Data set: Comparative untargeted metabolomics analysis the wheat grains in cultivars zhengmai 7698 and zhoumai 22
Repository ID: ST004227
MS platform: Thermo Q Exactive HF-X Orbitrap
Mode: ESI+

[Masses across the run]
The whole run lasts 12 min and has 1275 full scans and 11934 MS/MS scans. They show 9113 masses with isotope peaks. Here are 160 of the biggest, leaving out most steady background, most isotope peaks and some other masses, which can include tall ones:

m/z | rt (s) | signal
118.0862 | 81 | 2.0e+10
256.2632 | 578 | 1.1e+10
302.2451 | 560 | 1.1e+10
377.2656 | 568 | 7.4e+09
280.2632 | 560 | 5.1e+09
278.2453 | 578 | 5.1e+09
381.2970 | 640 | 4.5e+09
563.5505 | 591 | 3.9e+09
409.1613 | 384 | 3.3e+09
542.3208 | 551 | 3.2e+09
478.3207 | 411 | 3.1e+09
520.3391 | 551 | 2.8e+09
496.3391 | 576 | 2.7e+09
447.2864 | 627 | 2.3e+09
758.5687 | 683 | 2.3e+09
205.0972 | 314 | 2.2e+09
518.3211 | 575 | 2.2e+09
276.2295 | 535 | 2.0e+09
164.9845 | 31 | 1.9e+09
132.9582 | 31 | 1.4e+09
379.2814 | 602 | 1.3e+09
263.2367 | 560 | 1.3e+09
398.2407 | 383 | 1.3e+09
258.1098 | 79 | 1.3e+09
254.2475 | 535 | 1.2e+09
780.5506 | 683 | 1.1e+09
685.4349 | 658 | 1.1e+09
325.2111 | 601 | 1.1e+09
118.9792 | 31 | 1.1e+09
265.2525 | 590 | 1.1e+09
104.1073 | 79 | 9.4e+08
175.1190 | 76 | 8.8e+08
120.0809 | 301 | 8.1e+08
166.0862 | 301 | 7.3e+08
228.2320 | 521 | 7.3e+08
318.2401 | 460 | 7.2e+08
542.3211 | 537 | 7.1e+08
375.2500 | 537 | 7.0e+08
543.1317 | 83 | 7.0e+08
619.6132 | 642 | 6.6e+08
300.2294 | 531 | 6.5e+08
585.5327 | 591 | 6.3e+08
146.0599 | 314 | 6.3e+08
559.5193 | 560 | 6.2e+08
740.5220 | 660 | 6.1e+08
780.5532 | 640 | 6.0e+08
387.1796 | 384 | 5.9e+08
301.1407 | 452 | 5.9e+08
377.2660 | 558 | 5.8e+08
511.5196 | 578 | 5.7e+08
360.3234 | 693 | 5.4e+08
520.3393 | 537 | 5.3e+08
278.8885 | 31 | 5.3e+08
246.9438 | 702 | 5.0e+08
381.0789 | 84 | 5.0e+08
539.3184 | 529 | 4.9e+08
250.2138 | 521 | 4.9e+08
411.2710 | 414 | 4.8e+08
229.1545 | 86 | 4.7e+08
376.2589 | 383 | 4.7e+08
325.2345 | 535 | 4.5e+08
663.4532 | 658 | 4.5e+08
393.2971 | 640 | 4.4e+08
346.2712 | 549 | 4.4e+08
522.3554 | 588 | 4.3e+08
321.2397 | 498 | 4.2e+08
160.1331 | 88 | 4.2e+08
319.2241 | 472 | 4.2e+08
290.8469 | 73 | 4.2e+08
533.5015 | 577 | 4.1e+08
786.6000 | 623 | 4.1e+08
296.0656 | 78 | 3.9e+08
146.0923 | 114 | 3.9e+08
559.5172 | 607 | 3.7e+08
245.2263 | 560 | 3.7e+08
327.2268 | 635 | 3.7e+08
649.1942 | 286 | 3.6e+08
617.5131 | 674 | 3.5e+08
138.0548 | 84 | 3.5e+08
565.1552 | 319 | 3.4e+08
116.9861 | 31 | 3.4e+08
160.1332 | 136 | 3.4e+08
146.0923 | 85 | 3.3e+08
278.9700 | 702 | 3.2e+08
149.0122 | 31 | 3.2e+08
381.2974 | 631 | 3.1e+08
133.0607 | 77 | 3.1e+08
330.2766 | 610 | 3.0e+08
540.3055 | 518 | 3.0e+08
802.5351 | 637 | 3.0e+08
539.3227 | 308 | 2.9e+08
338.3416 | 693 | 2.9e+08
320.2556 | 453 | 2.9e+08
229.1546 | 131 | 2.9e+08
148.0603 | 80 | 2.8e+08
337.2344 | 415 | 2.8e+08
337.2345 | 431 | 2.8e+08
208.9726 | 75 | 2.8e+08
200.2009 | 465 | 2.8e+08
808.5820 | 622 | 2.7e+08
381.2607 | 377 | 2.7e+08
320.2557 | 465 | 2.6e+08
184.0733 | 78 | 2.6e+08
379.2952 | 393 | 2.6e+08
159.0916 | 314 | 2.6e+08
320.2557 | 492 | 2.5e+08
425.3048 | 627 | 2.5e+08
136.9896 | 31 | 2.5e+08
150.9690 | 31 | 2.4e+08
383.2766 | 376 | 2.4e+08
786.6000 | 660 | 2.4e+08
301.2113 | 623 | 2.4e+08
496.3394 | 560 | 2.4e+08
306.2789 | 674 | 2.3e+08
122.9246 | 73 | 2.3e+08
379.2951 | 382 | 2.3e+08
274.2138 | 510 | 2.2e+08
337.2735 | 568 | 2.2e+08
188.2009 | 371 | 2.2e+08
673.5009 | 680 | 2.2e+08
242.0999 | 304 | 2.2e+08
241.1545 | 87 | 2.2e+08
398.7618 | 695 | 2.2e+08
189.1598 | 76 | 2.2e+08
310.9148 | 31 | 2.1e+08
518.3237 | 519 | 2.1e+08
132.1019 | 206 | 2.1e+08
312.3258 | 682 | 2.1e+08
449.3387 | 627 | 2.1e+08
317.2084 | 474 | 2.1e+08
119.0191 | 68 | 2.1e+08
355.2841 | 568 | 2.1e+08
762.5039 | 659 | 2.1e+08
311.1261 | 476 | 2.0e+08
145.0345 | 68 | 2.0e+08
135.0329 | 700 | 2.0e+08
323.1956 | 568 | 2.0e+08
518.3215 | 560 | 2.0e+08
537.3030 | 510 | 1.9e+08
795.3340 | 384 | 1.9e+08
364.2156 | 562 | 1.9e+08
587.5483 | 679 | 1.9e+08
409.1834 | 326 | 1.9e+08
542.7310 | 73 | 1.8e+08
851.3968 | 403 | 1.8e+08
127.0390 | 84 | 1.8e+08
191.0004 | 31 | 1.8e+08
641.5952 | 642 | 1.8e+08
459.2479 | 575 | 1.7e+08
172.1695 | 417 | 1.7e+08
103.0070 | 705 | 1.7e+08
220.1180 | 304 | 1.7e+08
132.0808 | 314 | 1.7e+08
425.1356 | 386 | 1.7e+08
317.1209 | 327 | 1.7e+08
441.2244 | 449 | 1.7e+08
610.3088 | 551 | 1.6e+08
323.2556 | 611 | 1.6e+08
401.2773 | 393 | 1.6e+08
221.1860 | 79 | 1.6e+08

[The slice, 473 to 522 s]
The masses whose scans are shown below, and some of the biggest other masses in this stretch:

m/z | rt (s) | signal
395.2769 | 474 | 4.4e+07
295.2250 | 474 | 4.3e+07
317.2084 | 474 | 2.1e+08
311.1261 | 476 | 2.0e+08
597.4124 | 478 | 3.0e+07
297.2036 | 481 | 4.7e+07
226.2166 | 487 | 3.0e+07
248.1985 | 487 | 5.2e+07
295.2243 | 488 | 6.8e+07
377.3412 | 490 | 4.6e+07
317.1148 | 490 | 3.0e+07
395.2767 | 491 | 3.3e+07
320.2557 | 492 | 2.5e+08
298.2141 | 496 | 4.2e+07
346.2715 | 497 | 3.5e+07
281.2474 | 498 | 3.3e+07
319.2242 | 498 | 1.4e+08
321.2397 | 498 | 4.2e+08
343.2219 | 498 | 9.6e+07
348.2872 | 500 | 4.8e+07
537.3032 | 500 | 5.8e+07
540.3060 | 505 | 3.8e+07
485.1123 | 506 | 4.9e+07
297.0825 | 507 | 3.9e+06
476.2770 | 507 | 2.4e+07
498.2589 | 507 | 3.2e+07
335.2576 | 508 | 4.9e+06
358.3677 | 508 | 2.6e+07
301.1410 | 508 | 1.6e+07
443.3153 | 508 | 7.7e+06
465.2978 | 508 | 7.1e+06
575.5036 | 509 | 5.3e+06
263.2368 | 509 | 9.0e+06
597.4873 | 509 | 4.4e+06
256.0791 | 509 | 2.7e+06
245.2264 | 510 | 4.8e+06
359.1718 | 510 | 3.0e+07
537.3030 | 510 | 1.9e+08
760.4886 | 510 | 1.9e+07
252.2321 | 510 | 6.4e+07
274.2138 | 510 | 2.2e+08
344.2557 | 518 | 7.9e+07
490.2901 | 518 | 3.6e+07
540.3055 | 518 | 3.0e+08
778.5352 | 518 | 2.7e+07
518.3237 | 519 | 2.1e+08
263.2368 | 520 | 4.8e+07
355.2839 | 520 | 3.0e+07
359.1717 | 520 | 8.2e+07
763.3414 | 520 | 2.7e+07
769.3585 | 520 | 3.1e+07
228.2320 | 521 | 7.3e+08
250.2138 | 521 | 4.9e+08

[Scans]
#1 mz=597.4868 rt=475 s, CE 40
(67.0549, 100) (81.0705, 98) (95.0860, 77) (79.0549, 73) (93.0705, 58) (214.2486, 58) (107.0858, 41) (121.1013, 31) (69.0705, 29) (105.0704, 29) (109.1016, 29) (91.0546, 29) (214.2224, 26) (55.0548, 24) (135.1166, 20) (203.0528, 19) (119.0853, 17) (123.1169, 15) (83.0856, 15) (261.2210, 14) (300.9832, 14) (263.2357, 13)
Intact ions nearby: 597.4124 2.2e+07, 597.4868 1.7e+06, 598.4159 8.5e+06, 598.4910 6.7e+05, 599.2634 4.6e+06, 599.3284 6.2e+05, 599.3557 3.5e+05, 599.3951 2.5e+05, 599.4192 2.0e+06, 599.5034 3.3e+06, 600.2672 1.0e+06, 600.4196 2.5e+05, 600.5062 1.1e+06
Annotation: Best ion formula, uncertain: C39H65O4+. The spectrum may be mixed.
Annotated peaks: 55.0548 C4H7+; 67.0549 C5H7+; 69.0705 C5H9+; 79.0549 C6H7+; 81.0705 C6H9+; 83.0856 C6H11+; 91.0546 C7H7+; 93.0705 C7H9+; 95.0860 C7H11+; 105.0704 C8H9+; 107.0858 C8H11+; 109.1016 C8H13+; 119.0853 C9H11+; 121.1013 C9H13+; 123.1169 C9H15+; 135.1166 C10H15+; 261.2210 C18H29O+

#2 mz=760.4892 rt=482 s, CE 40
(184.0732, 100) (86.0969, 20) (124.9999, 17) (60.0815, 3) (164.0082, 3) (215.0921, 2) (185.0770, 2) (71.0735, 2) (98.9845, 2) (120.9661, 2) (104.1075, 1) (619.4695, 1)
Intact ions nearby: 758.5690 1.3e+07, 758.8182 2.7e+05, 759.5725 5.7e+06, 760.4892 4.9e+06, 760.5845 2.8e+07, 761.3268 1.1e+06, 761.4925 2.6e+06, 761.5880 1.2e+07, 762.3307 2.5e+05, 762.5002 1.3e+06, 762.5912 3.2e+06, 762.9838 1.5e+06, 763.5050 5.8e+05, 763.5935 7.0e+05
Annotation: Best ion formula, uncertain: C41H72NNaO8P+. Likely class: Glycerophospholipids. This scan alone may not settle the call. The spectrum may be mixed.
Annotated peaks: 86.0969 C5H12N+

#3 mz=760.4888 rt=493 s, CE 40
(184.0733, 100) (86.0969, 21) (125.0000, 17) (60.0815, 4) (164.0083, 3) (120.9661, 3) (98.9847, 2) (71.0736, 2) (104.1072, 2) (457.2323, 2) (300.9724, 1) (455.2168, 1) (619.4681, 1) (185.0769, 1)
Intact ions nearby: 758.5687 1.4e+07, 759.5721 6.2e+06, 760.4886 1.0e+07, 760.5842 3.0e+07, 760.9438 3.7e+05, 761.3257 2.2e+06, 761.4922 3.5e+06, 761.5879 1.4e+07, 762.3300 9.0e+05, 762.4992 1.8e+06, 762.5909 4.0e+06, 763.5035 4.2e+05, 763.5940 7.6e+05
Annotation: Best ion formula, uncertain: C41H72NNaO8P+. Likely class: Glycerophospholipids. This scan alone may not settle the call. The spectrum may be mixed.
Annotated peaks: 60.0815 C3H10N+; 86.0969 C5H12N+

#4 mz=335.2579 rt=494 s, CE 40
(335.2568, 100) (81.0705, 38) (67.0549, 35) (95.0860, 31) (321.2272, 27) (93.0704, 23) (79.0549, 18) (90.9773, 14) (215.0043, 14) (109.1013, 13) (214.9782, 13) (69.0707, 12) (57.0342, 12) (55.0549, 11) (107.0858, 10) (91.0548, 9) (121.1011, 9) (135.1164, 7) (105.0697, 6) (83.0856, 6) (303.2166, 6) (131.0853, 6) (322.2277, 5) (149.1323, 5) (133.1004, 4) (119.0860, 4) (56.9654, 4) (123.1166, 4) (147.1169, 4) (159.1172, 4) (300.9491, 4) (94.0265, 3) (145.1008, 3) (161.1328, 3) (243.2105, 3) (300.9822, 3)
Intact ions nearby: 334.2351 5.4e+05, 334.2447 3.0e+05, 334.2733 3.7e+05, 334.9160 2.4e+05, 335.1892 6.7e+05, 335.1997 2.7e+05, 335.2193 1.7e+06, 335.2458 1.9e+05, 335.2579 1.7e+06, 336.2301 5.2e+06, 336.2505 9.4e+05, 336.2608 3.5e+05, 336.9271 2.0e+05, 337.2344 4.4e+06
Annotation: By mass alone: 161.1328 C12H17+, 159.1172 C12H15+, 149.1323 C11H17+, 147.1169 C11H15+, 131.0853 C10H11+, 123.1166 C9H15+, 121.1011 C9H13+, 119.0860 C9H11+, 109.1013 C8H13+, 107.0858 C8H11+, 105.0697 C8H9+, 95.0860 C7H11+, 93.0704 C7H9+, 91.0548 C7H7+, 83.0856 C6H11+, 81.0705 C6H9+, 79.0549 C6H7+, 69.0707 C5H9+, 67.0549 C5H7+, 57.0342 C3H5O+, 55.0549 C4H7+. Commonly read as 91.0548 (benzyl or tropylium), though other structures fit. Formula: undetermined. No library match. The spectrum may be mixed.

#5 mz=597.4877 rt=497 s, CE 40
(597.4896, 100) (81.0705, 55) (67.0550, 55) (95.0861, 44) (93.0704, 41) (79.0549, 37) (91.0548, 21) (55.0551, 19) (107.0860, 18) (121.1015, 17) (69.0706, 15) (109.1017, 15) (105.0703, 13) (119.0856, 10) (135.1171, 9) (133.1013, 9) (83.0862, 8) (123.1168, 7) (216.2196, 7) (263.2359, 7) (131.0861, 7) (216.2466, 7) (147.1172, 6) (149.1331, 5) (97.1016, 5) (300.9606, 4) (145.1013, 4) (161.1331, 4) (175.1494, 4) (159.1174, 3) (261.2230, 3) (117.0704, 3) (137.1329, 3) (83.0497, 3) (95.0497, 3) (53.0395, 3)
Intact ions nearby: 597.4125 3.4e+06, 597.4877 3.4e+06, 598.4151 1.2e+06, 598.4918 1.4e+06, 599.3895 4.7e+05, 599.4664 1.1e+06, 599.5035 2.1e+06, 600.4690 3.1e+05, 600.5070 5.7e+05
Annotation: Best ion formula, uncertain: C39H65O4+. The spectrum may be mixed.
Annotated peaks: 53.0395 C4H5+; 55.0551 C4H7+; 67.0550 C5H7+; 69.0706 C5H9+; 79.0549 C6H7+; 81.0705 C6H9+; 83.0497 C5H7O+; 83.0862 C6H11+; 91.0548 C7H7+; 93.0704 C7H9+; 95.0497 C6H7O+; 95.0861 C7H11+; 97.1016 C7H13+; 105.0703 C8H9+; 107.0860 C8H11+; 109.1017 C8H13+; 117.0704 C9H9+; 119.0856 C9H11+; 121.1015 C9H13+; 123.1168 C9H15+; 131.0861 C10H11+; 133.1013 C10H13+; 135.1171 C10H15+; 137.1329 C10H17+; 145.1013 C11H13+; 147.1172 C11H15+; 149.1331 C11H17+; 159.1174 C12H15+; 161.1331 C12H17+; 175.1494 C13H19+; 261.2230 C18H29O+; 597.4896 precursor

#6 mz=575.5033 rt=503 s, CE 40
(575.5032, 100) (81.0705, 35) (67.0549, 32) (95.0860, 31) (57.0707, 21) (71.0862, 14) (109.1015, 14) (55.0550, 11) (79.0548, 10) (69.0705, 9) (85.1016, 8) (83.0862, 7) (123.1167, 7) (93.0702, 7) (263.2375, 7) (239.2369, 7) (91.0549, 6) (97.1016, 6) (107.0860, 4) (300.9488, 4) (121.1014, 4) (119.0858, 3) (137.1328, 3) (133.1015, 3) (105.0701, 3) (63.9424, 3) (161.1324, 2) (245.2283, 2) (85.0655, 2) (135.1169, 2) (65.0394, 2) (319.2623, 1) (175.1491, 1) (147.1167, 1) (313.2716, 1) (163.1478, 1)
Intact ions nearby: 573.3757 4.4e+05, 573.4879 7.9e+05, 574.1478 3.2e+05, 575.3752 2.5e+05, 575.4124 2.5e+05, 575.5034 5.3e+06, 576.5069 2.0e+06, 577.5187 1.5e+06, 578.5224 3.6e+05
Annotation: Composition C37H67O4+; not identified further. Likely class: Glycerolipids.
Annotated peaks: 55.0550 C4H7+; 57.0707 C4H9+; 65.0394 C5H5+; 67.0549 C5H7+; 69.0705 C5H9+; 71.0862 C5H11+; 79.0548 C6H7+; 81.0705 C6H9+; 83.0862 C6H11+; 85.0655 C5H9O+; 85.1016 C6H13+; 91.0549 C7H7+; 93.0702 C7H9+; 95.0860 C7H11+; 97.1016 C7H13+; 105.0701 C8H9+; 107.0860 C8H11+; 109.1015 C8H13+; 119.0858 C9H11+; 121.1014 C9H13+; 123.1167 C9H15+; 133.1015 C10H13+; 135.1169 C10H15+; 137.1328 C10H17+; 161.1324 C12H17+; 175.1491 C13H19+; 239.2369 C16H31O+; 263.2375 C18H31O+; 575.5032 precursor

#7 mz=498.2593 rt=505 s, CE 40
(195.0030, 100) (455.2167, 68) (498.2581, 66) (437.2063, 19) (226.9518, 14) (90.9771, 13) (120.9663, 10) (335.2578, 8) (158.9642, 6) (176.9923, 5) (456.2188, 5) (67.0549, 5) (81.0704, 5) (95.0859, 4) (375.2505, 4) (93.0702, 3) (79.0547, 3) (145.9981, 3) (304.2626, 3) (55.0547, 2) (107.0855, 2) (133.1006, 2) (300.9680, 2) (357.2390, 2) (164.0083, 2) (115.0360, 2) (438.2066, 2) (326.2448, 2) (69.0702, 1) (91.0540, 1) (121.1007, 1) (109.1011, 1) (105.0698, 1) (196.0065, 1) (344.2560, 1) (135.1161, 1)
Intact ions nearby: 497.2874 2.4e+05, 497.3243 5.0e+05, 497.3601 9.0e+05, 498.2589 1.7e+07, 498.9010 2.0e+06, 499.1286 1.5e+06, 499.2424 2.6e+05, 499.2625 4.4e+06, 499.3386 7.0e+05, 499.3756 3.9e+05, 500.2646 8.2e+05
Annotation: Probably LPE 18:3, C23H42NO7P, as [M+Na]+.
Annotated peaks: 67.0549 C5H7+; 81.0704 C6H9+; 95.0859 C7H11+; 176.9923 C3H7NaO5P+; 195.0030 C3H9NaO6P+; 437.2063 C21H35NaO6P+; 455.2167 C21H37NaO7P+; 498.2581 precursor

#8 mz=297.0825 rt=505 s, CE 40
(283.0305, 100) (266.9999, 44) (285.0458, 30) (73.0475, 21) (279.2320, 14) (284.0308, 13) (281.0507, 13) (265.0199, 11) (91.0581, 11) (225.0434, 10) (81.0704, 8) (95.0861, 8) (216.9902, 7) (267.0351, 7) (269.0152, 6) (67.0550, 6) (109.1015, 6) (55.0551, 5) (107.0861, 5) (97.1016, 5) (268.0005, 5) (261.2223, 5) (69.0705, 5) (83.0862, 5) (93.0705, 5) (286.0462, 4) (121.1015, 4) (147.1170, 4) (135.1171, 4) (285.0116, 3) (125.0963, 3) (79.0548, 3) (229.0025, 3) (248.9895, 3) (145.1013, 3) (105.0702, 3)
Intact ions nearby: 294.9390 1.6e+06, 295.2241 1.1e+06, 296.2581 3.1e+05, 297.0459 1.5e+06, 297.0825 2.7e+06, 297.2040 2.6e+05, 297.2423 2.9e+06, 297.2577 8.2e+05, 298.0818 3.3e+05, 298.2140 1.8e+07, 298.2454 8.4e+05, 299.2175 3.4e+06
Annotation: By mass alone: 95.0861 C7H11+, 81.0704 C6H9+, 67.0550 C5H7+. Formula: undetermined. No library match. The spectrum may be mixed.

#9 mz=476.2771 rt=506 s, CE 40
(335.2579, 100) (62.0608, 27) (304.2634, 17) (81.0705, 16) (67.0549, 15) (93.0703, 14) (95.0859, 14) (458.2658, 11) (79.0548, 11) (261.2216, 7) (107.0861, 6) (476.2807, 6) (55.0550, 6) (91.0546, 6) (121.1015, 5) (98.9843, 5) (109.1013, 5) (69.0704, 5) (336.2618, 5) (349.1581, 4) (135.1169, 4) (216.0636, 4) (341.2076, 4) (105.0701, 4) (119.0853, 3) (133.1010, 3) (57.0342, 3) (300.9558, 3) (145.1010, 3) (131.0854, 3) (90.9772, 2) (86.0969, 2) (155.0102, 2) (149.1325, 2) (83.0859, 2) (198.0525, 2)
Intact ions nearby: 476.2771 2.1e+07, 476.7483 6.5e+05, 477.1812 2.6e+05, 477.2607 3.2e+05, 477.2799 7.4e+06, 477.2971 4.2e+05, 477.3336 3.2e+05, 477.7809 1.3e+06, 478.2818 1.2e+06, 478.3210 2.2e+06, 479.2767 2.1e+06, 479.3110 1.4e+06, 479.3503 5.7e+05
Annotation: Comes out with scan 7, and together they fit one molecule, C23H42NO7P, as [M+Na]+ there and [M+H]+ here. Fragments are those of a lysophosphatidylethanolamine. Mass fits LPE 18:3, C23H42NO7P, as [M+H]+.
Annotated peaks: 55.0550 C4H7+; 62.0608 C2H8NO+; 67.0549 C5H7+; 69.0704 C5H9+; 79.0548 C6H7+; 81.0705 C6H9+; 91.0546 C7H7+; 93.0703 C7H9+; 95.0859 C7H11+; 98.9843 H4O4P+; 107.0861 C8H11+; 109.1013 C8H13+; 121.1015 C9H13+; 135.1169 C10H15+; 216.0636 C5H15NO6P+; 261.2216 C18H29O+; 304.2634 C20H34NO+; 335.2579 C21H35O3+; 476.2807 precursor

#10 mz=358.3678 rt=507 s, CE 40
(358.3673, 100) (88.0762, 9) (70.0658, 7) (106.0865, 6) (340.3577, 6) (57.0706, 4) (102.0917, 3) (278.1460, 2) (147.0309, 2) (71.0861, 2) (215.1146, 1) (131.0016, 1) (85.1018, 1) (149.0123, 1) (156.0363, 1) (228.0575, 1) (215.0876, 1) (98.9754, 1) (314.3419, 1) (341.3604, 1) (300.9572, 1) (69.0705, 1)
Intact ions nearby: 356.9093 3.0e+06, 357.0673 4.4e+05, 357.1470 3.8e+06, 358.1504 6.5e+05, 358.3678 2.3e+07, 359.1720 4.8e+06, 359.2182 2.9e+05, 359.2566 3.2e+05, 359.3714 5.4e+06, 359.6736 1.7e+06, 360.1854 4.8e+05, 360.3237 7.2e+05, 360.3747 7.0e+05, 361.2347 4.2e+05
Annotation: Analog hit: Lauryldiethanolamine | CCCCCCCCCCCCN(CCO)CCO | [M+H]+ | delta +84.0939 | +C6H12. So [M+H]+ of C22H47NO2. The scaffold is a hypothesis.
Annotated peaks: 57.0706 C4H9+; 69.0705 C5H9+; 70.0658 C4H8N+; 71.0861 C5H11+; 85.1018 C6H13+; 88.0762 C4H10NO+; 102.0917 C5H12NO+; 106.0865 C4H12NO2+; 314.3419 C20H44NO+; 340.3577 C22H46NO+; 358.3673 precursor

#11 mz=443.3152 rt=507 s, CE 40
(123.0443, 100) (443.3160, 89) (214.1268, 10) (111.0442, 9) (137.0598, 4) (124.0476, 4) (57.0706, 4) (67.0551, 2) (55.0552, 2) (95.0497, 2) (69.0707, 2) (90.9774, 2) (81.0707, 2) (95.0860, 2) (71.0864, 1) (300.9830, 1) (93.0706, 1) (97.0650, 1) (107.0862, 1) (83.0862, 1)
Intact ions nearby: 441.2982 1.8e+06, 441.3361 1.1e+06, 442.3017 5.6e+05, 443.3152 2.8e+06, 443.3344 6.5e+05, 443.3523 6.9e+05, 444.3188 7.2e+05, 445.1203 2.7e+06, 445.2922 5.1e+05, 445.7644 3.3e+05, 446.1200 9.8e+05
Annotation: Composition C28H43O4+; not identified further. Likely class: Phenols.
Annotated peaks: 111.0442 C6H7O2+; 123.0443 C7H7O2+; 443.3160 precursor

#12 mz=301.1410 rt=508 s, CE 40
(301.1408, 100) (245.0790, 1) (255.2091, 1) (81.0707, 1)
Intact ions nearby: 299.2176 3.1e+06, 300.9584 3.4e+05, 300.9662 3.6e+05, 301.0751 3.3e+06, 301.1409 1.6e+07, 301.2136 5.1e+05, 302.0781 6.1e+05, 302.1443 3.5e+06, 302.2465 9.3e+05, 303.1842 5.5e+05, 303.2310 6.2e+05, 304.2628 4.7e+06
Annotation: Composition C16H22NaO4+; not identified further.
Annotated peaks: 81.0707 C6H9+; 245.0790 C12H14NaO4+; 301.1408 precursor

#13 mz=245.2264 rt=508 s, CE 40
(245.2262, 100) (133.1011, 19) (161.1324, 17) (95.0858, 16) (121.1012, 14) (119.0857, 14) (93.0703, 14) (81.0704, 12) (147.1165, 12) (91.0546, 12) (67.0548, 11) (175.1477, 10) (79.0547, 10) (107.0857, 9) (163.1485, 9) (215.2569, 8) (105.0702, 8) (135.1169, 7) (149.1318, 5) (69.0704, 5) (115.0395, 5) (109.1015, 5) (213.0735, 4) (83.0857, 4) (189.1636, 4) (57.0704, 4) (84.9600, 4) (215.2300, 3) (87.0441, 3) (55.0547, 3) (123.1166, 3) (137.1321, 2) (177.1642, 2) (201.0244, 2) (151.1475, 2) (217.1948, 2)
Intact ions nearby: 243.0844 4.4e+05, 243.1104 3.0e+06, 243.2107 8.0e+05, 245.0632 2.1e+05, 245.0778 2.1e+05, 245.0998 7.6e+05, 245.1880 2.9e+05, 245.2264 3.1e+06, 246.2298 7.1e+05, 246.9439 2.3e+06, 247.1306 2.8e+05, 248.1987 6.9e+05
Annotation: Composition C18H29+; not identified further.
Annotated peaks: 55.0547 C4H7+; 57.0704 C4H9+; 67.0548 C5H7+; 69.0704 C5H9+; 79.0547 C6H7+; 81.0704 C6H9+; 83.0857 C6H11+; 91.0546 C7H7+; 93.0703 C7H9+; 95.0858 C7H11+; 105.0702 C8H9+; 107.0857 C8H11+; 109.1015 C8H13+; 119.0857 C9H11+; 121.1012 C9H13+; 123.1166 C9H15+; 133.1011 C10H13+; 135.1169 C10H15+; 137.1321 C10H17+; 147.1165 C11H15+; 161.1324 C12H17+; 163.1485 C12H19+; 175.1477 C13H19+; 177.1642 C13H21+; 189.1636 C14H21+; 217.1948 C16H25+; 245.2262 precursor

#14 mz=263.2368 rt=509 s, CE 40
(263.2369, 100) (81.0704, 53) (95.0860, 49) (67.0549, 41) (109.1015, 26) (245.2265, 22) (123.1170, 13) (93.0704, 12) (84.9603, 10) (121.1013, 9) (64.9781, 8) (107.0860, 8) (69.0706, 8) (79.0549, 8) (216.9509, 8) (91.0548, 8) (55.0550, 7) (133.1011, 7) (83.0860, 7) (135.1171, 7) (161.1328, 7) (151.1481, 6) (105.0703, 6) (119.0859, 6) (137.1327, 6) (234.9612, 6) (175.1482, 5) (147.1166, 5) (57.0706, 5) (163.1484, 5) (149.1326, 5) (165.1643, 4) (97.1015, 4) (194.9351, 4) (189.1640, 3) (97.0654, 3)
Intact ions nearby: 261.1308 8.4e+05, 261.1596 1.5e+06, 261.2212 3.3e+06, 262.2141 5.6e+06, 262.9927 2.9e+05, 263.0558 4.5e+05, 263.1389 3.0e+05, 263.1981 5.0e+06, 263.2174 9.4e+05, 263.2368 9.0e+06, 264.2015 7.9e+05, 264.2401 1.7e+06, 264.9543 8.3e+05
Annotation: Composition C18H31O+; not identified further. Likely class: Fatty Acyls.
Annotated peaks: 55.0550 C4H7+; 57.0706 C4H9+; 67.0549 C5H7+; 69.0706 C5H9+; 79.0549 C6H7+; 81.0704 C6H9+; 83.0860 C6H11+; 91.0548 C7H7+; 93.0704 C7H9+; 95.0860 C7H11+; 97.0654 C6H9O+; 97.1015 C7H13+; 105.0703 C8H9+; 107.0860 C8H11+; 109.1015 C8H13+; 119.0859 C9H11+; 121.1013 C9H13+; 123.1170 C9H15+; 133.1011 C10H13+; 135.1171 C10H15+; 137.1327 C10H17+; 147.1166 C11H15+; 149.1326 C11H17+; 151.1481 C11H19+; 161.1328 C12H17+; 163.1484 C12H19+; 165.1643 C12H21+; 175.1482 C13H19+; 189.1640 C14H21+; 245.2265 C18H29+; 263.2369 precursor

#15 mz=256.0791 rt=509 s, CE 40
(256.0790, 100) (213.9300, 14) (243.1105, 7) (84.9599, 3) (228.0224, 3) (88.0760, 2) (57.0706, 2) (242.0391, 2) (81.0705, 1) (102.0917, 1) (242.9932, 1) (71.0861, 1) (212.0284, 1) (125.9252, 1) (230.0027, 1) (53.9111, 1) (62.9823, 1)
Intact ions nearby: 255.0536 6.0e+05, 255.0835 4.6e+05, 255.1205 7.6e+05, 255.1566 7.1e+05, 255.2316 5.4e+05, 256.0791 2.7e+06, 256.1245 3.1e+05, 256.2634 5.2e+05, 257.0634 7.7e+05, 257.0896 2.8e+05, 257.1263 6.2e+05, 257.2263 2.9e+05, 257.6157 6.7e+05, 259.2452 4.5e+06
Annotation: By mass alone: 102.0917 C5H12NO+, 88.0760 C4H10NO+, 71.0861 C5H11+, 57.0706 C4H9+. Formula: undetermined. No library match.

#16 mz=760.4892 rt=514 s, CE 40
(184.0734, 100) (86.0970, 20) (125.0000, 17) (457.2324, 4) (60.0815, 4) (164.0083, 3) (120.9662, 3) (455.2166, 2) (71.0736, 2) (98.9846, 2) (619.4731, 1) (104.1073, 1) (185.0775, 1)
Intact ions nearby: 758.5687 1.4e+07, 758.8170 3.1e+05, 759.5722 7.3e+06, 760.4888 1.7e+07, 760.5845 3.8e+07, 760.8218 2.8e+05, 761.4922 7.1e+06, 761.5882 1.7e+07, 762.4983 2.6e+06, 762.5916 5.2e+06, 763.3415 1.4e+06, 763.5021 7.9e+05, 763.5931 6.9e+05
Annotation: Best ion formula, uncertain: C41H72NNaO8P+. Likely class: Glycerophospholipids. This scan alone may not settle the call. The spectrum may be mixed.
Annotated peaks: 86.0970 C5H12N+; 457.2324 C21H39NaO7P+

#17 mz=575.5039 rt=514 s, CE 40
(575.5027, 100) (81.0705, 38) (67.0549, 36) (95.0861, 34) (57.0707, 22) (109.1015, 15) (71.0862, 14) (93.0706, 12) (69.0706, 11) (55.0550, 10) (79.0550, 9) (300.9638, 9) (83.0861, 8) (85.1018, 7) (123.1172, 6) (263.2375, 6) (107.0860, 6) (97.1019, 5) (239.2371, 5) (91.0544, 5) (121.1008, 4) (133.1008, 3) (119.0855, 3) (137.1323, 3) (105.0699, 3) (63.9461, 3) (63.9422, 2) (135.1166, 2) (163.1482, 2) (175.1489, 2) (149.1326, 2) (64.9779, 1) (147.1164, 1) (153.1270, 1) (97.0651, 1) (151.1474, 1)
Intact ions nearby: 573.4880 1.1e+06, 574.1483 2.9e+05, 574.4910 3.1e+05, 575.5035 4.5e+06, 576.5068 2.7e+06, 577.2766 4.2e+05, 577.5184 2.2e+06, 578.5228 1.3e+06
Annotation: Composition C37H67O4+; not identified further.
Annotated peaks: 55.0550 C4H7+; 57.0707 C4H9+; 67.0549 C5H7+; 69.0706 C5H9+; 71.0862 C5H11+; 79.0550 C6H7+; 81.0705 C6H9+; 83.0861 C6H11+; 85.1018 C6H13+; 91.0544 C7H7+; 93.0706 C7H9+; 95.0861 C7H11+; 97.1019 C7H13+; 105.0699 C8H9+; 107.0860 C8H11+; 109.1015 C8H13+; 119.0855 C9H11+; 121.1008 C9H13+; 123.1172 C9H15+; 133.1008 C10H13+; 135.1166 C10H15+; 137.1323 C10H17+; 163.1482 C12H19+; 239.2371 C16H31O+; 263.2375 C18H31O+; 575.5027 precursor

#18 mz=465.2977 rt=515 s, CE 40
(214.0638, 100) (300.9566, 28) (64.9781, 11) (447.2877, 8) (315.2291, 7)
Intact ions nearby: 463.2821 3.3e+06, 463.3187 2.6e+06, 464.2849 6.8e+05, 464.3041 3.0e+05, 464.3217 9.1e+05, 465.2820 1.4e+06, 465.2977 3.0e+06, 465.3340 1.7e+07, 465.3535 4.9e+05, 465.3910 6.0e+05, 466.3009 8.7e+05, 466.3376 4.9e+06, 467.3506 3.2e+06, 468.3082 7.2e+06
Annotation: Ion C28H42NaO4+, likely [M+Na]+ of C28H42O4; structure open. Likely class: Phenols. Another ion of the same compound would help confirm this. The spectrum may be mixed.
Annotated peaks: 214.0638 C13H10O3+•; 315.2291 C19H32NaO2+; 447.2877 C28H40NaO3+

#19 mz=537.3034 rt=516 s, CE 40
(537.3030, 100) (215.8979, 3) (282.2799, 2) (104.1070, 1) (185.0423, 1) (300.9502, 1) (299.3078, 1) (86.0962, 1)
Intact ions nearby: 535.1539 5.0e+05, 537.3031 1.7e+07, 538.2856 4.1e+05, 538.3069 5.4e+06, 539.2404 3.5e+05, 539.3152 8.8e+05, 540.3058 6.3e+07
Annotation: By mass alone: 104.1070 C5H14NO+, 86.0962 C5H12N+. Commonly read as 104.1070 (choline), 86.0962 (leucine or isoleucine immonium), though other structures fit. Formula: undetermined. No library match.

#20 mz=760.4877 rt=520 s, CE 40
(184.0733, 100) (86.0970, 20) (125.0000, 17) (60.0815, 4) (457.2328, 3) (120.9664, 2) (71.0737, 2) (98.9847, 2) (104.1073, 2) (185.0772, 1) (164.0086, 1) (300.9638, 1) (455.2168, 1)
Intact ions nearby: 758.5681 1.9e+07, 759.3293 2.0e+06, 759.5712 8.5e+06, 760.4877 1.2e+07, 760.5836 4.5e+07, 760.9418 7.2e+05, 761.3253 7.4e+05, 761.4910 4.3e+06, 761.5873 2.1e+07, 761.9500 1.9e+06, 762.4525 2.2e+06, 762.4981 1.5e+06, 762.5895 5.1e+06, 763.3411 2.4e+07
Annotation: Best ion formula, uncertain: C41H72NNaO8P+. This scan alone may not settle the call. The spectrum may be mixed.
Annotated peaks: 86.0970 C5H12N+

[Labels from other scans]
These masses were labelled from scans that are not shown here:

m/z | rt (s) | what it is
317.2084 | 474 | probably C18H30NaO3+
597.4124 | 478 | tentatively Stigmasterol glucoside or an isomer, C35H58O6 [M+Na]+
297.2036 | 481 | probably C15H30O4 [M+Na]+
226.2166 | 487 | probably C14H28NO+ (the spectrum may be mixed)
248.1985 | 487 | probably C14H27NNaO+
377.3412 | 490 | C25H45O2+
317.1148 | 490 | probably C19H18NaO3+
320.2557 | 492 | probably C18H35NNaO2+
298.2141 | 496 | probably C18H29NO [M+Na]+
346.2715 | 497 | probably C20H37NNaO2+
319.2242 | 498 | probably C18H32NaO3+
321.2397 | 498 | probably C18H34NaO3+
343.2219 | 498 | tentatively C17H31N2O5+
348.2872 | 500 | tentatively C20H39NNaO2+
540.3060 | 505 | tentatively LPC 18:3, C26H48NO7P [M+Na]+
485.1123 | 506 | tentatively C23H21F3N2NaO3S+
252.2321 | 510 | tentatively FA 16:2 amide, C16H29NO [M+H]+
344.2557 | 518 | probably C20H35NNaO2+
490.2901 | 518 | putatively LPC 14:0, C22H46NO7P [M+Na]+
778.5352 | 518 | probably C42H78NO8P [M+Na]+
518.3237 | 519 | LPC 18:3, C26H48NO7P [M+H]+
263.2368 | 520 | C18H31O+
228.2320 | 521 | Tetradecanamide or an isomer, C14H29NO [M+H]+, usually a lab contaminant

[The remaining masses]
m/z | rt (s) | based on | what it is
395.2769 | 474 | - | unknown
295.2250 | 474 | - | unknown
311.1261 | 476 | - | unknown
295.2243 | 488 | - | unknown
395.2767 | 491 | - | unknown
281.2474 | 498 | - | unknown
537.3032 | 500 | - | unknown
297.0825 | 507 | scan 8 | unknown
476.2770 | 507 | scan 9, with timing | probably [M+H]+ of the molecule that gives 498.2589 (likely LPE 18:3)
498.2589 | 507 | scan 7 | likely LPE 18:3, C23H42NO7P [M+Na]+
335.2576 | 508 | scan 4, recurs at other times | unknown (perhaps background, or a peak's tail)
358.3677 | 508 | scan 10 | probably C22H47NO2 [M+H]+
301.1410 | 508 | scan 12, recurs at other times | C16H22NaO4+ (perhaps background, or a peak's tail)
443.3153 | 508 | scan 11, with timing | probably [M+H]+ of the molecule that gives 465.2978 (C28H42O4)
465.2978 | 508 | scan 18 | probably C28H42O4 [M+Na]+ (the spectrum may be mixed)
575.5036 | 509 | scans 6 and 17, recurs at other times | C37H67O4+ (perhaps background, or a peak's tail)
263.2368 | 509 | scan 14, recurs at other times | C18H31O+ (perhaps background, or a peak's tail)
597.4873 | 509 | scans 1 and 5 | tentatively C39H65O4+ (the spectrum may be mixed)
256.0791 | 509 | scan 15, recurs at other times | unknown (perhaps background, or a peak's tail)
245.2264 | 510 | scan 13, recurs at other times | C18H29+ (perhaps background, or a peak's tail)
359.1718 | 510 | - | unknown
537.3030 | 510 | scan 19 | unknown
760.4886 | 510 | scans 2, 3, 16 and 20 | tentatively C41H72NNaO8P+ (the spectrum may be mixed)
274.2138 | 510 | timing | probably [M+Na]+ of the molecule that gives 252.2321 (tentatively FA 16:2 amide)
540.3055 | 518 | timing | probably [M+Na]+ of the molecule that gives 518.3237 (LPC 18:3)
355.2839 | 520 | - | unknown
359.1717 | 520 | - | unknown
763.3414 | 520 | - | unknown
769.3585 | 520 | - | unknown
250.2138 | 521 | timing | probably [M+Na]+ of the molecule that gives 228.2320 (Tetradecanamide or an isomer), usually a lab contaminant

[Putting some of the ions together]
- At 507 s, 2 masses probably come from one molecule, likely LPE 18:3 (C23H42NO7P): 498.2589 [M+Na]+ and 476.2770 [M+H]+.
- At 508 s, 2 masses probably come from one molecule, C28H42O4: 465.2978 [M+Na]+ and 443.3153 [M+H]+.
- At 510 s, 2 masses probably come from one molecule, tentatively FA 16:2 amide (C16H29NO): 252.2321 [M+H]+ and 274.2138 [M+Na]+.
- At 519 s, 2 masses probably come from one molecule, LPC 18:3 (C26H48NO7P): 518.3237 [M+H]+ and 540.3055 [M+Na]+.
- At 521 s, 2 masses probably come from one molecule, Tetradecanamide or an isomer (C14H29NO), usually a lab contaminant: 228.2320 [M+H]+ and 250.2138 [M+Na]+.